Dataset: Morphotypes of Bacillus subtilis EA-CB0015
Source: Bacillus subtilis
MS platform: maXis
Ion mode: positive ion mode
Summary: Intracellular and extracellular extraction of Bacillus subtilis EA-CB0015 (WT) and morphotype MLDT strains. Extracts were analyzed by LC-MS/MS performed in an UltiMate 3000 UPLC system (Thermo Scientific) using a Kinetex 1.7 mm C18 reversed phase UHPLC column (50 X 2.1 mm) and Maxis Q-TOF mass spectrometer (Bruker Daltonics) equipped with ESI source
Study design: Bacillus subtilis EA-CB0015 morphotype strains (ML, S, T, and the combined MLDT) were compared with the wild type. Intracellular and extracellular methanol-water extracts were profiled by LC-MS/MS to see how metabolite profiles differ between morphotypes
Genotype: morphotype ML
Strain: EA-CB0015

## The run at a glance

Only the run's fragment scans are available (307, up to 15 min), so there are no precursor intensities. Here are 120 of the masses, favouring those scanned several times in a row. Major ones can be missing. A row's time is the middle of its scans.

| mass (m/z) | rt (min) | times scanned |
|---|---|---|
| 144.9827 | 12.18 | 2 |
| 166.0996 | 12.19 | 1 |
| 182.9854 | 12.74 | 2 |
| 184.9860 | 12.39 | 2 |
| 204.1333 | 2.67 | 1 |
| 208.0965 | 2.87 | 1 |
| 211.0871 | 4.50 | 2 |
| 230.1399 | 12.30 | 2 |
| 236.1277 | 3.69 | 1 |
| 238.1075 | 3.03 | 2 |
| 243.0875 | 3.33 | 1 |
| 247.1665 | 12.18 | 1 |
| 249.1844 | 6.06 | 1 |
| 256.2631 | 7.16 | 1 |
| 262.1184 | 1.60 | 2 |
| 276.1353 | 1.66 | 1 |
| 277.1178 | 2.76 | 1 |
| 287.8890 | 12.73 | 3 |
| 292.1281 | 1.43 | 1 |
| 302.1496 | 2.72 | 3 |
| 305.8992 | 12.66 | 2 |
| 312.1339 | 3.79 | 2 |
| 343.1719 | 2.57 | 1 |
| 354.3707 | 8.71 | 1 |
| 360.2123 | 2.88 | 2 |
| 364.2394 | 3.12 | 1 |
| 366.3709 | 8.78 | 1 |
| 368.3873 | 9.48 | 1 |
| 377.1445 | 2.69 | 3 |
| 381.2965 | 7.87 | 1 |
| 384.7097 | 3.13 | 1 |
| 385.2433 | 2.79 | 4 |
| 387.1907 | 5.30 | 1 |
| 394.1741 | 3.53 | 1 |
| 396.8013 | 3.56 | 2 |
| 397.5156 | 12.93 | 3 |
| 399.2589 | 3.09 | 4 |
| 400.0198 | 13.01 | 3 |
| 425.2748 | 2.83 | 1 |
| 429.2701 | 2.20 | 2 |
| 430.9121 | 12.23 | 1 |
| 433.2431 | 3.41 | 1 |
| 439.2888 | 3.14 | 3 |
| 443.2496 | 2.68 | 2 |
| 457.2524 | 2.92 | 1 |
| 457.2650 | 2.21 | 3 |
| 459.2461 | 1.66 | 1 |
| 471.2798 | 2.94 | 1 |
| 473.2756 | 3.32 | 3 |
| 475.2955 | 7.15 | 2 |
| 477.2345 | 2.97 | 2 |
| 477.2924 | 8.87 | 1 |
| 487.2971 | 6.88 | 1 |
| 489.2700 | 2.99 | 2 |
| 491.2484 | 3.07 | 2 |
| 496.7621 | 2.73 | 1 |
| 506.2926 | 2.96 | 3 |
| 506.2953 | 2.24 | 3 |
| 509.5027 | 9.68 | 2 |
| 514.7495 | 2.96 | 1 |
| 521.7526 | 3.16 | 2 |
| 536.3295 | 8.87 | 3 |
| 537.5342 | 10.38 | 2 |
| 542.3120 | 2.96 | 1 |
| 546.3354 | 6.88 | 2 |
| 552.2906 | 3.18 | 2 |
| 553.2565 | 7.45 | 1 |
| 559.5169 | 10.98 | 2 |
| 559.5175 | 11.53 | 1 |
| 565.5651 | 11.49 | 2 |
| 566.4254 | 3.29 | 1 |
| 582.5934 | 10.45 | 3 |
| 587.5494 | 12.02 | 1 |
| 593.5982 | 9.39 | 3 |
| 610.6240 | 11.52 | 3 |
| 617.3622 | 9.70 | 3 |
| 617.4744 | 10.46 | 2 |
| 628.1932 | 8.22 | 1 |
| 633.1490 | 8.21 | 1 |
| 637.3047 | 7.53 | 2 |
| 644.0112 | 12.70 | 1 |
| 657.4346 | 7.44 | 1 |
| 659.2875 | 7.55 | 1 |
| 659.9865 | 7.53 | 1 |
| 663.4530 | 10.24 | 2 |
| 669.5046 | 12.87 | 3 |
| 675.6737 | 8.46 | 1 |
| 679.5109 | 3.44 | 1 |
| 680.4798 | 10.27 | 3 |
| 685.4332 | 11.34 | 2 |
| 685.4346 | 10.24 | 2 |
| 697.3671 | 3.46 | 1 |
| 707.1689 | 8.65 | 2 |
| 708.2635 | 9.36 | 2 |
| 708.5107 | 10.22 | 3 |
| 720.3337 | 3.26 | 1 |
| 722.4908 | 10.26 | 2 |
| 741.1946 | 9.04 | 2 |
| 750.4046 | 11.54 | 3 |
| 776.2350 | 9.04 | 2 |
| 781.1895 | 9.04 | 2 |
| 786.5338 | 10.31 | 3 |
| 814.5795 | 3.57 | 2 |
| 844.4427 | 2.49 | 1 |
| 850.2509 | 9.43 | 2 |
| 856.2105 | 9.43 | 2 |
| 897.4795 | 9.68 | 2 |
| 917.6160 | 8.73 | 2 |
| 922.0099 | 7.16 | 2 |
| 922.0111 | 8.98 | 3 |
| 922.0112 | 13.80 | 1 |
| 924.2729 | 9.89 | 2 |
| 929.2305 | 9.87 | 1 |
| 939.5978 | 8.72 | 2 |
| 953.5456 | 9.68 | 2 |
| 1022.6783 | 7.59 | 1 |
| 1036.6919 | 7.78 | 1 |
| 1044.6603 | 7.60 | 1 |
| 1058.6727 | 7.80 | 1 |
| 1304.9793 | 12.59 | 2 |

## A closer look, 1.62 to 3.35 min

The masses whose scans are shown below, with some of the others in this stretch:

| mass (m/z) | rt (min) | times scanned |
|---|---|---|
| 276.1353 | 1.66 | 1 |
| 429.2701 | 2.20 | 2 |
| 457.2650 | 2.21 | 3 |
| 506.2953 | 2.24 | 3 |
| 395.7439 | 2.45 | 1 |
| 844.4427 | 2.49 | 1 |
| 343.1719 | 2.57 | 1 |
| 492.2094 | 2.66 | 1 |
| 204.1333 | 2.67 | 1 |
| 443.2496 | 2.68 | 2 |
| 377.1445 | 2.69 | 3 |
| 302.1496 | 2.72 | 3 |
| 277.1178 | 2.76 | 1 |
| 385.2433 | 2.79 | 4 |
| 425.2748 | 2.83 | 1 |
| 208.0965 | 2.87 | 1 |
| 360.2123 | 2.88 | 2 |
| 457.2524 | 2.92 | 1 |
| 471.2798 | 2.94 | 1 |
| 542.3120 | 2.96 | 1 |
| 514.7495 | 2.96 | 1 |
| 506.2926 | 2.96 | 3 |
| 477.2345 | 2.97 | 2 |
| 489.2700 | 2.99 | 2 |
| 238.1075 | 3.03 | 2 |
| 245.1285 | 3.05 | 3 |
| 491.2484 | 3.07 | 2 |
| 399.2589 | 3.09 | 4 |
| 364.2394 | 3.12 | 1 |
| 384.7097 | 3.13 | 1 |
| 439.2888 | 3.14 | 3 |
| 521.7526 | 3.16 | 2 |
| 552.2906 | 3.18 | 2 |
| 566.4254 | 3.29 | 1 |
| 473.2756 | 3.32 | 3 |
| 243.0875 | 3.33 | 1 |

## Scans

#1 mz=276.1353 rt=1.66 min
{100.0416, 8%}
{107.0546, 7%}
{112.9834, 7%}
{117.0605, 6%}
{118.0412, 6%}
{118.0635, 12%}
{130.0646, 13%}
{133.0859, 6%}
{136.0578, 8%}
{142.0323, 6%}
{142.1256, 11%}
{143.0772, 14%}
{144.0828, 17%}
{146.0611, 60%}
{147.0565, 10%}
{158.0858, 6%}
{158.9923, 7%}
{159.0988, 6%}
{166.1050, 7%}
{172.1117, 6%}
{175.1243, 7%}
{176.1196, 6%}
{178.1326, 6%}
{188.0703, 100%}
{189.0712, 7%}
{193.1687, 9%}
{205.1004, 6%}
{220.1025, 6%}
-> Fragments: 188.0703 C11H10NO2+, 176.1196 C10H14N3+, 175.1243 C11H15N2+, 147.0565 C8H7N2O+, 146.0611 C9H8NO+, 130.0646 C9H8N+. Ion formula probably C14H18N3O3+.
Structure candidates for C14H17N3O3 [M+H]+, most likely first: 0.43 Alanyl-tryptophan, CC(N)C(=O)NC(Cc1c[nH]c2ccccc12)C(=O)O; 0.57 none of these

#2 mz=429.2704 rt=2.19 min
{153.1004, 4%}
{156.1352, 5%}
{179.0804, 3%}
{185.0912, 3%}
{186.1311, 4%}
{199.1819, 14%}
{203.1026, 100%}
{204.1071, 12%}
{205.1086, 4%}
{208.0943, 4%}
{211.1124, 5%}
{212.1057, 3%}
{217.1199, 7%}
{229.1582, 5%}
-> Likely formula C20H36N4O6 ([M+H]+, ion C20H37N4O6+). A better scan would help confirm this.

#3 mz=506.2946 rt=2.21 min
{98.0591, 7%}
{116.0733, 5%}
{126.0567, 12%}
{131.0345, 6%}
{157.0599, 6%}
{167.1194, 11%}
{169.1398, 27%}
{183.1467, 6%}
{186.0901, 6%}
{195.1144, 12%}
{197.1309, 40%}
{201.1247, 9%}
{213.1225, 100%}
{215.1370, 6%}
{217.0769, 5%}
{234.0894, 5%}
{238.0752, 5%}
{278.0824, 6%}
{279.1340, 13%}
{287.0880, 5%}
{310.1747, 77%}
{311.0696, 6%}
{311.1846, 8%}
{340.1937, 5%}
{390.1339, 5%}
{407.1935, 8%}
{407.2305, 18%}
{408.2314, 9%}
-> Likely formula C25H39N5O6 ([M+H]+, ion C25H40N5O6+). Likely class: Polypeptides. A better scan would help confirm this.
Structure candidates for C25H39N5O6 [M+H]+, most likely first: 0.18 CC(C)C(N)C(=O)N1CCCC1C(=O)N1CCCC1C(=O)N1CCCC1C(=O)N1CCCC1C(=O)O (in silico); 0.82 none of these

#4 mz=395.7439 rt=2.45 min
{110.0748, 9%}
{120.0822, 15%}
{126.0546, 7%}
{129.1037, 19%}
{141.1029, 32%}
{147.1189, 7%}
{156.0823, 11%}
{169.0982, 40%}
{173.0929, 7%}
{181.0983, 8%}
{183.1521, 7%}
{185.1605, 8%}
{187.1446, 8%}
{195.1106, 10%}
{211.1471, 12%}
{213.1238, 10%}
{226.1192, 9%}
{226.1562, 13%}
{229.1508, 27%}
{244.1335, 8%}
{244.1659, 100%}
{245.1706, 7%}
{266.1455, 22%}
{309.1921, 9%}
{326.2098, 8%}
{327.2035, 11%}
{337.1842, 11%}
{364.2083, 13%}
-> Fragments with one fitting formula: 156.0823 C11H10N+, 129.1037 C6H13N2O+, 120.0822 C8H10N+.

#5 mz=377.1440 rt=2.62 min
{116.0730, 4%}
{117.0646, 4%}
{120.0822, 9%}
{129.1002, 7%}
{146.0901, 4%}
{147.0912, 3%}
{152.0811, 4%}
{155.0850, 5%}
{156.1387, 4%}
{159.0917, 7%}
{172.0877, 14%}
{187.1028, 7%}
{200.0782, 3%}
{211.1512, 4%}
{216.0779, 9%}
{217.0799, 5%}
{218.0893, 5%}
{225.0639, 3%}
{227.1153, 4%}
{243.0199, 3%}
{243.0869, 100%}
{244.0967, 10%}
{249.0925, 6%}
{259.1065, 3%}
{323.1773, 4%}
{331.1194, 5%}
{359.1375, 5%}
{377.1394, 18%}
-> [M+H]+ of C17H20N4O6; best candidate, uncertain: Riboflavin, Cc1cc2nc3c(=O)[nH]c(=O)nc-3n(CC(O)C(O)C(O)CO)c2cc1C. A better scan would help confirm this.
Structure candidates for C17H20N4O6 [M+H]+, most likely first: 0.56 Riboflavin, Cc1cc2nc3c(=O)[nH]c(=O)nc-3n(CC(O)C(O)C(O)CO)c2cc1C; 0.08 Cc1cc2nc(-c3nnco3)c(=O)n(CC(O)C(O)C(O)CO)c2cc1C; 0.06 Cc1cccc2c1nc1c(=O)n(C)c(=O)nc-1n2CC(O)C(O)C(O)CO; 0.05 Cc1cc2nc3[nH]c(=O)n(CC(O)C(O)C(O)CO)c(=O)c3nc2cc1C; 0.25 none of these

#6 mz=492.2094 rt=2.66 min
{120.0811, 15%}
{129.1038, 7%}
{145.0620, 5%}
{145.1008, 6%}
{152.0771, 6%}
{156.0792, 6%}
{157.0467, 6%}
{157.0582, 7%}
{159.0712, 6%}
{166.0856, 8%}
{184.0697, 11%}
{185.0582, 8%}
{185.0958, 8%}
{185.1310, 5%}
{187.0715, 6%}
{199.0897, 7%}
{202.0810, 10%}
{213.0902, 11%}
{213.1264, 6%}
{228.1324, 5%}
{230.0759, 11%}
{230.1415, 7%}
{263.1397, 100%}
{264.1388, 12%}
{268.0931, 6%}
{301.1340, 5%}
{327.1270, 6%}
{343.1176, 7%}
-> Fragments with one fitting formula: 129.1038 C6H13N2O+, 120.0811 C8H10N+.

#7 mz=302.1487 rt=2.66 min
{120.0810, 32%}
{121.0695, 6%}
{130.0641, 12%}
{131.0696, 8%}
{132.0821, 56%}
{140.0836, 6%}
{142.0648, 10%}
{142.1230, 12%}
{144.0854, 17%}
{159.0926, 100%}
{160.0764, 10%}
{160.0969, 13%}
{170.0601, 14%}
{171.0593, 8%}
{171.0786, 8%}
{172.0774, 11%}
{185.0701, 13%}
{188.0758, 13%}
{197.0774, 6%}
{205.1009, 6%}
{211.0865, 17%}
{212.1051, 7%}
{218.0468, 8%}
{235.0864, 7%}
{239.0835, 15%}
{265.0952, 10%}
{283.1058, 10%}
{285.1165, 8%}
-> Losses from the precursor: C3H9NO2 to 211.0865. Assigned product ions: 159.0926 C10H11N2+, 132.0821 C9H10N+, 120.0810 C8H10N+. Likely formula C16H19N3O3 ([M+H]+, ion C16H20N3O3+).
Structure candidates for C16H19N3O3 [M+H]+, most likely first: 0.22 trp-pro, NC(Cc1c[nH]c2ccccc12)C(=O)N1CCCC1C(=O)O; 0.05 prolyltryptophan, O=C(O)C(Cc1c[nH]c2ccccc12)NC(=O)C1CCCN1; 0.73 none of these

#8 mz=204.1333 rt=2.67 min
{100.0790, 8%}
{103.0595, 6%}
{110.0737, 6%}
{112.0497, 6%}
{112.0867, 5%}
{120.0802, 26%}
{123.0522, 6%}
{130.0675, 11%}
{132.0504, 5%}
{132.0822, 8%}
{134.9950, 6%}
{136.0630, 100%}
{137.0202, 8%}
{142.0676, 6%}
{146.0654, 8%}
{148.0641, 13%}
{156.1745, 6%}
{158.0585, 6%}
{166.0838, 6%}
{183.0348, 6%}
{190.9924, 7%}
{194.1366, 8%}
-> Not annotated.

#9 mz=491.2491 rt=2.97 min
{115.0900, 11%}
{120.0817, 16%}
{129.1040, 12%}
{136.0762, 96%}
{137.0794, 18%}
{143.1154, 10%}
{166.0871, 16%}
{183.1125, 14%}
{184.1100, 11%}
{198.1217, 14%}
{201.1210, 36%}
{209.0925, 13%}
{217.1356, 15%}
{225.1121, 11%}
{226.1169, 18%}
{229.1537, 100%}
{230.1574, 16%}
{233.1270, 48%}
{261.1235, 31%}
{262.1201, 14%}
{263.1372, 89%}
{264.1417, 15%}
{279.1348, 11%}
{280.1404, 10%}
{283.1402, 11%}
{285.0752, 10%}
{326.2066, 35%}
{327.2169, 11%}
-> Ion formula probably C24H35N4O7+. The call may need more than this one scan.
Structure candidates for C24H34N4O7 [M+H]+, most likely first: 0.13 CCC(C)C(NC(=O)C(N)CC(=O)O)C(=O)N1CCCC1C(=O)NC(Cc1ccccc1)C(=O)O; 0.05 CC(C)C(NC(=O)C(N)CCC(=O)O)C(=O)N1CCCC1C(=O)NC(Cc1ccccc1)C(=O)O (in silico); 0.82 none of these

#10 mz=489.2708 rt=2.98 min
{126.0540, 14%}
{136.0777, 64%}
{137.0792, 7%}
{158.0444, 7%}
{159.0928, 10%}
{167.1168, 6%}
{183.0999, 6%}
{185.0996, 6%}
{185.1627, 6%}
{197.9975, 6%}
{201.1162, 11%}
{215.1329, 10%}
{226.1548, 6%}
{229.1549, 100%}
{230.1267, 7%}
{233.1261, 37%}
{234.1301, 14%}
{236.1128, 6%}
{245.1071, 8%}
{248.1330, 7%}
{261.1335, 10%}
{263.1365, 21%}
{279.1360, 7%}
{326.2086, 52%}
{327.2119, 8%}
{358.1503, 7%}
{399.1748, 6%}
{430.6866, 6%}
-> Likely formula C25H36N4O6 ([M+H]+, ion C25H37N4O6+). A better scan would help confirm this.

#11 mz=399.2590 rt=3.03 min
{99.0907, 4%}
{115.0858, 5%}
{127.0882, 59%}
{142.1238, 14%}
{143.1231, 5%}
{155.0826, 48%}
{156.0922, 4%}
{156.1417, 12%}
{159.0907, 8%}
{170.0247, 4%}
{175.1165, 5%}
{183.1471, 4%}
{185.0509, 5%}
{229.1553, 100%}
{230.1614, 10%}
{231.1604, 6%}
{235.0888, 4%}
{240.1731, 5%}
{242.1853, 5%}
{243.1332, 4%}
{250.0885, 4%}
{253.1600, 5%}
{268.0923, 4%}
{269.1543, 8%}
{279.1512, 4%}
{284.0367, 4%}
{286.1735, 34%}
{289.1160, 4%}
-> Fragment formulas: 229.1553 C11H21N2O3+, 159.0907 C10H11N2+, 155.0826 C7H11N2O2+, 142.1238 C8H16NO+, 127.0882 C6H11N2O+, 115.0858 C5H11N2O+. Likely formula C19H34N4O5 ([M+H]+, ion C19H35N4O5+).
Structure candidates for C19H34N4O5 [M+H]+, most likely first: 0.12 CCC(C)C(NC(=O)C1CCCN1C(=O)C(NC(=O)C(C)N)C(C)C)C(=O)O; 0.07 CCC(C)C(N)C(=O)N1CCCC1C(=O)NCC(=O)NC(C(=O)O)C(C)CC; 0.05 CCC(C)C(N)C(=O)NCC(=O)N1CCCC1C(=O)NC(C(=O)O)C(C)CC (in silico); 0.76 none of these

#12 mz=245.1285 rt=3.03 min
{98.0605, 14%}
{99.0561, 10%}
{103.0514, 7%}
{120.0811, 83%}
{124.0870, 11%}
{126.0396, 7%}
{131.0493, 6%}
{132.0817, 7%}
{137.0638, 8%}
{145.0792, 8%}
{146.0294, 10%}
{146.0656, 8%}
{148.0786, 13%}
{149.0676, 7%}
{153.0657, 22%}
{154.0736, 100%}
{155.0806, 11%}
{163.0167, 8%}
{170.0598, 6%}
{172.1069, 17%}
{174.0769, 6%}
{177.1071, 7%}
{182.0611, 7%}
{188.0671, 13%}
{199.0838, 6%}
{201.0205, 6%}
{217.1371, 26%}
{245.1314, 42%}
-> Fragment formulas: 153.0657 C7H9N2O2+, 120.0811 C8H10N+, 98.0605 C5H8NO+. Likely formula C14H16N2O2 ([M+H]+, ion C14H17N2O2+).
Structure candidates for C14H16N2O2 [M+H]+, most likely first: 0.26 cyclo(L-Phe-D-Pro), O=C1NC(Cc2ccccc2)C(=O)N2CCCC12; 0.74 none of these

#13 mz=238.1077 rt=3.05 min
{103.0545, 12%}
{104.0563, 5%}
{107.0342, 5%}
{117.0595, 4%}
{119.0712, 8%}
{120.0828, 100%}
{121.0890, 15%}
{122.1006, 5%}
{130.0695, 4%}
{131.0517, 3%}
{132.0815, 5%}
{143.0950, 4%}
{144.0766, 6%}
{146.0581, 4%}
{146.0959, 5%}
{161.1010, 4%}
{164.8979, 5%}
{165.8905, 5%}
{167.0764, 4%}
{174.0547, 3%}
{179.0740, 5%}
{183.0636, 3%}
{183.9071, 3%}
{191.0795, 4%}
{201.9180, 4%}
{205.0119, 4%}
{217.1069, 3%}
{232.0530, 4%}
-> Composition C12H16NO4+; not identified further. A better scan would help confirm this. Much of the strong signal is not assigned to this ion.

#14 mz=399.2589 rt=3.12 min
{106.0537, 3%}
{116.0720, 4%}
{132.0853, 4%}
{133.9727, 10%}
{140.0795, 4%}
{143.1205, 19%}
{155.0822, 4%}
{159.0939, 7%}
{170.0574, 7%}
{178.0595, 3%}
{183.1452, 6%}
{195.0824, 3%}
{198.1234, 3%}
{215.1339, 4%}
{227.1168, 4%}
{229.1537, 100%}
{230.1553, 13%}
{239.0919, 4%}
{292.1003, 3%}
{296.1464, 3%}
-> Peaks explained: 229.1537 C11H21N2O3+, 170.0574 C6H8N3O3+. Likely formula C19H34N4O5 ([M+H]+, ion C19H35N4O5+).
Structure candidates for C19H34N4O5 [M+H]+, most likely first: 0.22 CCC(C)C(NC(=O)C1CCCN1C(=O)C(NC(=O)C(C)N)C(C)C)C(=O)O; 0.03 CCC(C)C(NC(=O)C1CCCN1C(=O)C(NC(=O)CN)C(C)CC)C(=O)O (in silico); 0.75 none of these

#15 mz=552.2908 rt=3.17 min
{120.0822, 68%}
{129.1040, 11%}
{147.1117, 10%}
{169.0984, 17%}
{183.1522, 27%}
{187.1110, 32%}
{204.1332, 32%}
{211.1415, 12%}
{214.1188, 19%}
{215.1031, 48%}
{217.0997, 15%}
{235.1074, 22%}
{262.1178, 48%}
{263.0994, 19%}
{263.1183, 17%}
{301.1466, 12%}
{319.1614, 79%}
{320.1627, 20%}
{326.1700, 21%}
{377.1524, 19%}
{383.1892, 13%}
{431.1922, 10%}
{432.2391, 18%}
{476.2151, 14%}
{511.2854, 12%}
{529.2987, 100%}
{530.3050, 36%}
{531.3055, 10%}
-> Fragments with one fitting formula: 129.1040 C6H13N2O+, 120.0822 C8H10N+.

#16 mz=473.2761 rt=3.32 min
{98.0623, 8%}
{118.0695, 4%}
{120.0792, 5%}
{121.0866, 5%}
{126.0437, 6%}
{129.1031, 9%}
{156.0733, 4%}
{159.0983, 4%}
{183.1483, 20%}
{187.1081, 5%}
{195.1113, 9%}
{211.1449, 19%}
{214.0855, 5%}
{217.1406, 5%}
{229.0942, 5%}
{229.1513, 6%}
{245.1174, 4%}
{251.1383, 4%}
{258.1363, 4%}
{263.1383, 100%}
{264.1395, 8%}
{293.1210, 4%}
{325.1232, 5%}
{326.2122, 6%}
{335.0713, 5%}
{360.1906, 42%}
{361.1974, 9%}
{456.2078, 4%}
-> Likely formula C25H36N4O5 ([M+H]+, ion C25H37N4O5+). A better scan would help confirm this.
Structure candidates for C25H36N4O5 [M+H]+, most likely first: 0.06 CCC(C)C(N)C(=O)N1CCCC1C(=O)N1CCCC1C(=O)NC(Cc1ccccc1)C(=O)O (in silico); 0.05 CC(C)CC(N)C(=O)N1CCCC1C(=O)N1CCCC1C(=O)NC(Cc1ccccc1)C(=O)O (in silico); 0.89 none of these

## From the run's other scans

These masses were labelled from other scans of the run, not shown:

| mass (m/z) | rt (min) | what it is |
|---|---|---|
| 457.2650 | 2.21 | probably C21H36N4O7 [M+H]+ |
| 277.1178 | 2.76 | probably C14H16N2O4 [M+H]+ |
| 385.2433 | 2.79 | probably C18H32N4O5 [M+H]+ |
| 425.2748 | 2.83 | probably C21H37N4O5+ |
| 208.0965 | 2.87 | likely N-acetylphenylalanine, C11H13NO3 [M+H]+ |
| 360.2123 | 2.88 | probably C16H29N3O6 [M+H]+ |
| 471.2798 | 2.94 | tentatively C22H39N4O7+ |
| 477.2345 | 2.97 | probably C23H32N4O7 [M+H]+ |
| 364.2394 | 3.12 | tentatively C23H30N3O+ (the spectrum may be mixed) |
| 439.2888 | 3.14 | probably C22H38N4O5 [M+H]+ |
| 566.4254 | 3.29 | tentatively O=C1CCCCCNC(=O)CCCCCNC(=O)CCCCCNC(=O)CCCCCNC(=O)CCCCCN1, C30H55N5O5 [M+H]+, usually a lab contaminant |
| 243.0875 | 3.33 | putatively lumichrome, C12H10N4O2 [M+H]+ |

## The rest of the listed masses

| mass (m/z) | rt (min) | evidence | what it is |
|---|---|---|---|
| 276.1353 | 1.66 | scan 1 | tentatively C14H18N3O3+ |
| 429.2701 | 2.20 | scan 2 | probably C20H36N4O6 [M+H]+ |
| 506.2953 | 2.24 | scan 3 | probably C25H39N5O6 [M+H]+ |
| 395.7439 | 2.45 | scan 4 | unknown |
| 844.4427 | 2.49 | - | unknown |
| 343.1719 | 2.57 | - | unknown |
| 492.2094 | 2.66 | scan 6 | unknown |
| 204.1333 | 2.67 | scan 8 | unknown |
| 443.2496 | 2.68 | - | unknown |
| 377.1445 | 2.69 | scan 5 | tentatively Riboflavin, C17H20N4O6 [M+H]+ |
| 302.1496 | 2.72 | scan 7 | probably C16H19N3O3 [M+H]+ |
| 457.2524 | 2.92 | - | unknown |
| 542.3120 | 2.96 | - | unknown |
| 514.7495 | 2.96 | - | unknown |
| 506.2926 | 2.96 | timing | probably [M+NH4]+ of the molecule that gives 489.2700 (C25H36N4O6) |
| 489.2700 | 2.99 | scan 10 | probably C25H36N4O6 [M+H]+ |
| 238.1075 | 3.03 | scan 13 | probably C12H16NO4+ (the spectrum may be mixed) |
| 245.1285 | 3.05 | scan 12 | probably C14H16N2O2 [M+H]+ |
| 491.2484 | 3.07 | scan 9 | tentatively C24H35N4O7+ |
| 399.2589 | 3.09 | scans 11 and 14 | probably C19H34N4O5 [M+H]+ |
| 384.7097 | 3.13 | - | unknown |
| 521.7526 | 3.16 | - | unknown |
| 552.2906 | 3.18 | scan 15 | unknown |
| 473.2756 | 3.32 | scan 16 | probably C25H36N4O5 [M+H]+ |

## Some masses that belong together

- At 2.99 min, 2 masses probably come from one molecule, C25H36N4O6: 489.2700 [M+H]+ and 506.2926 [M+NH4]+.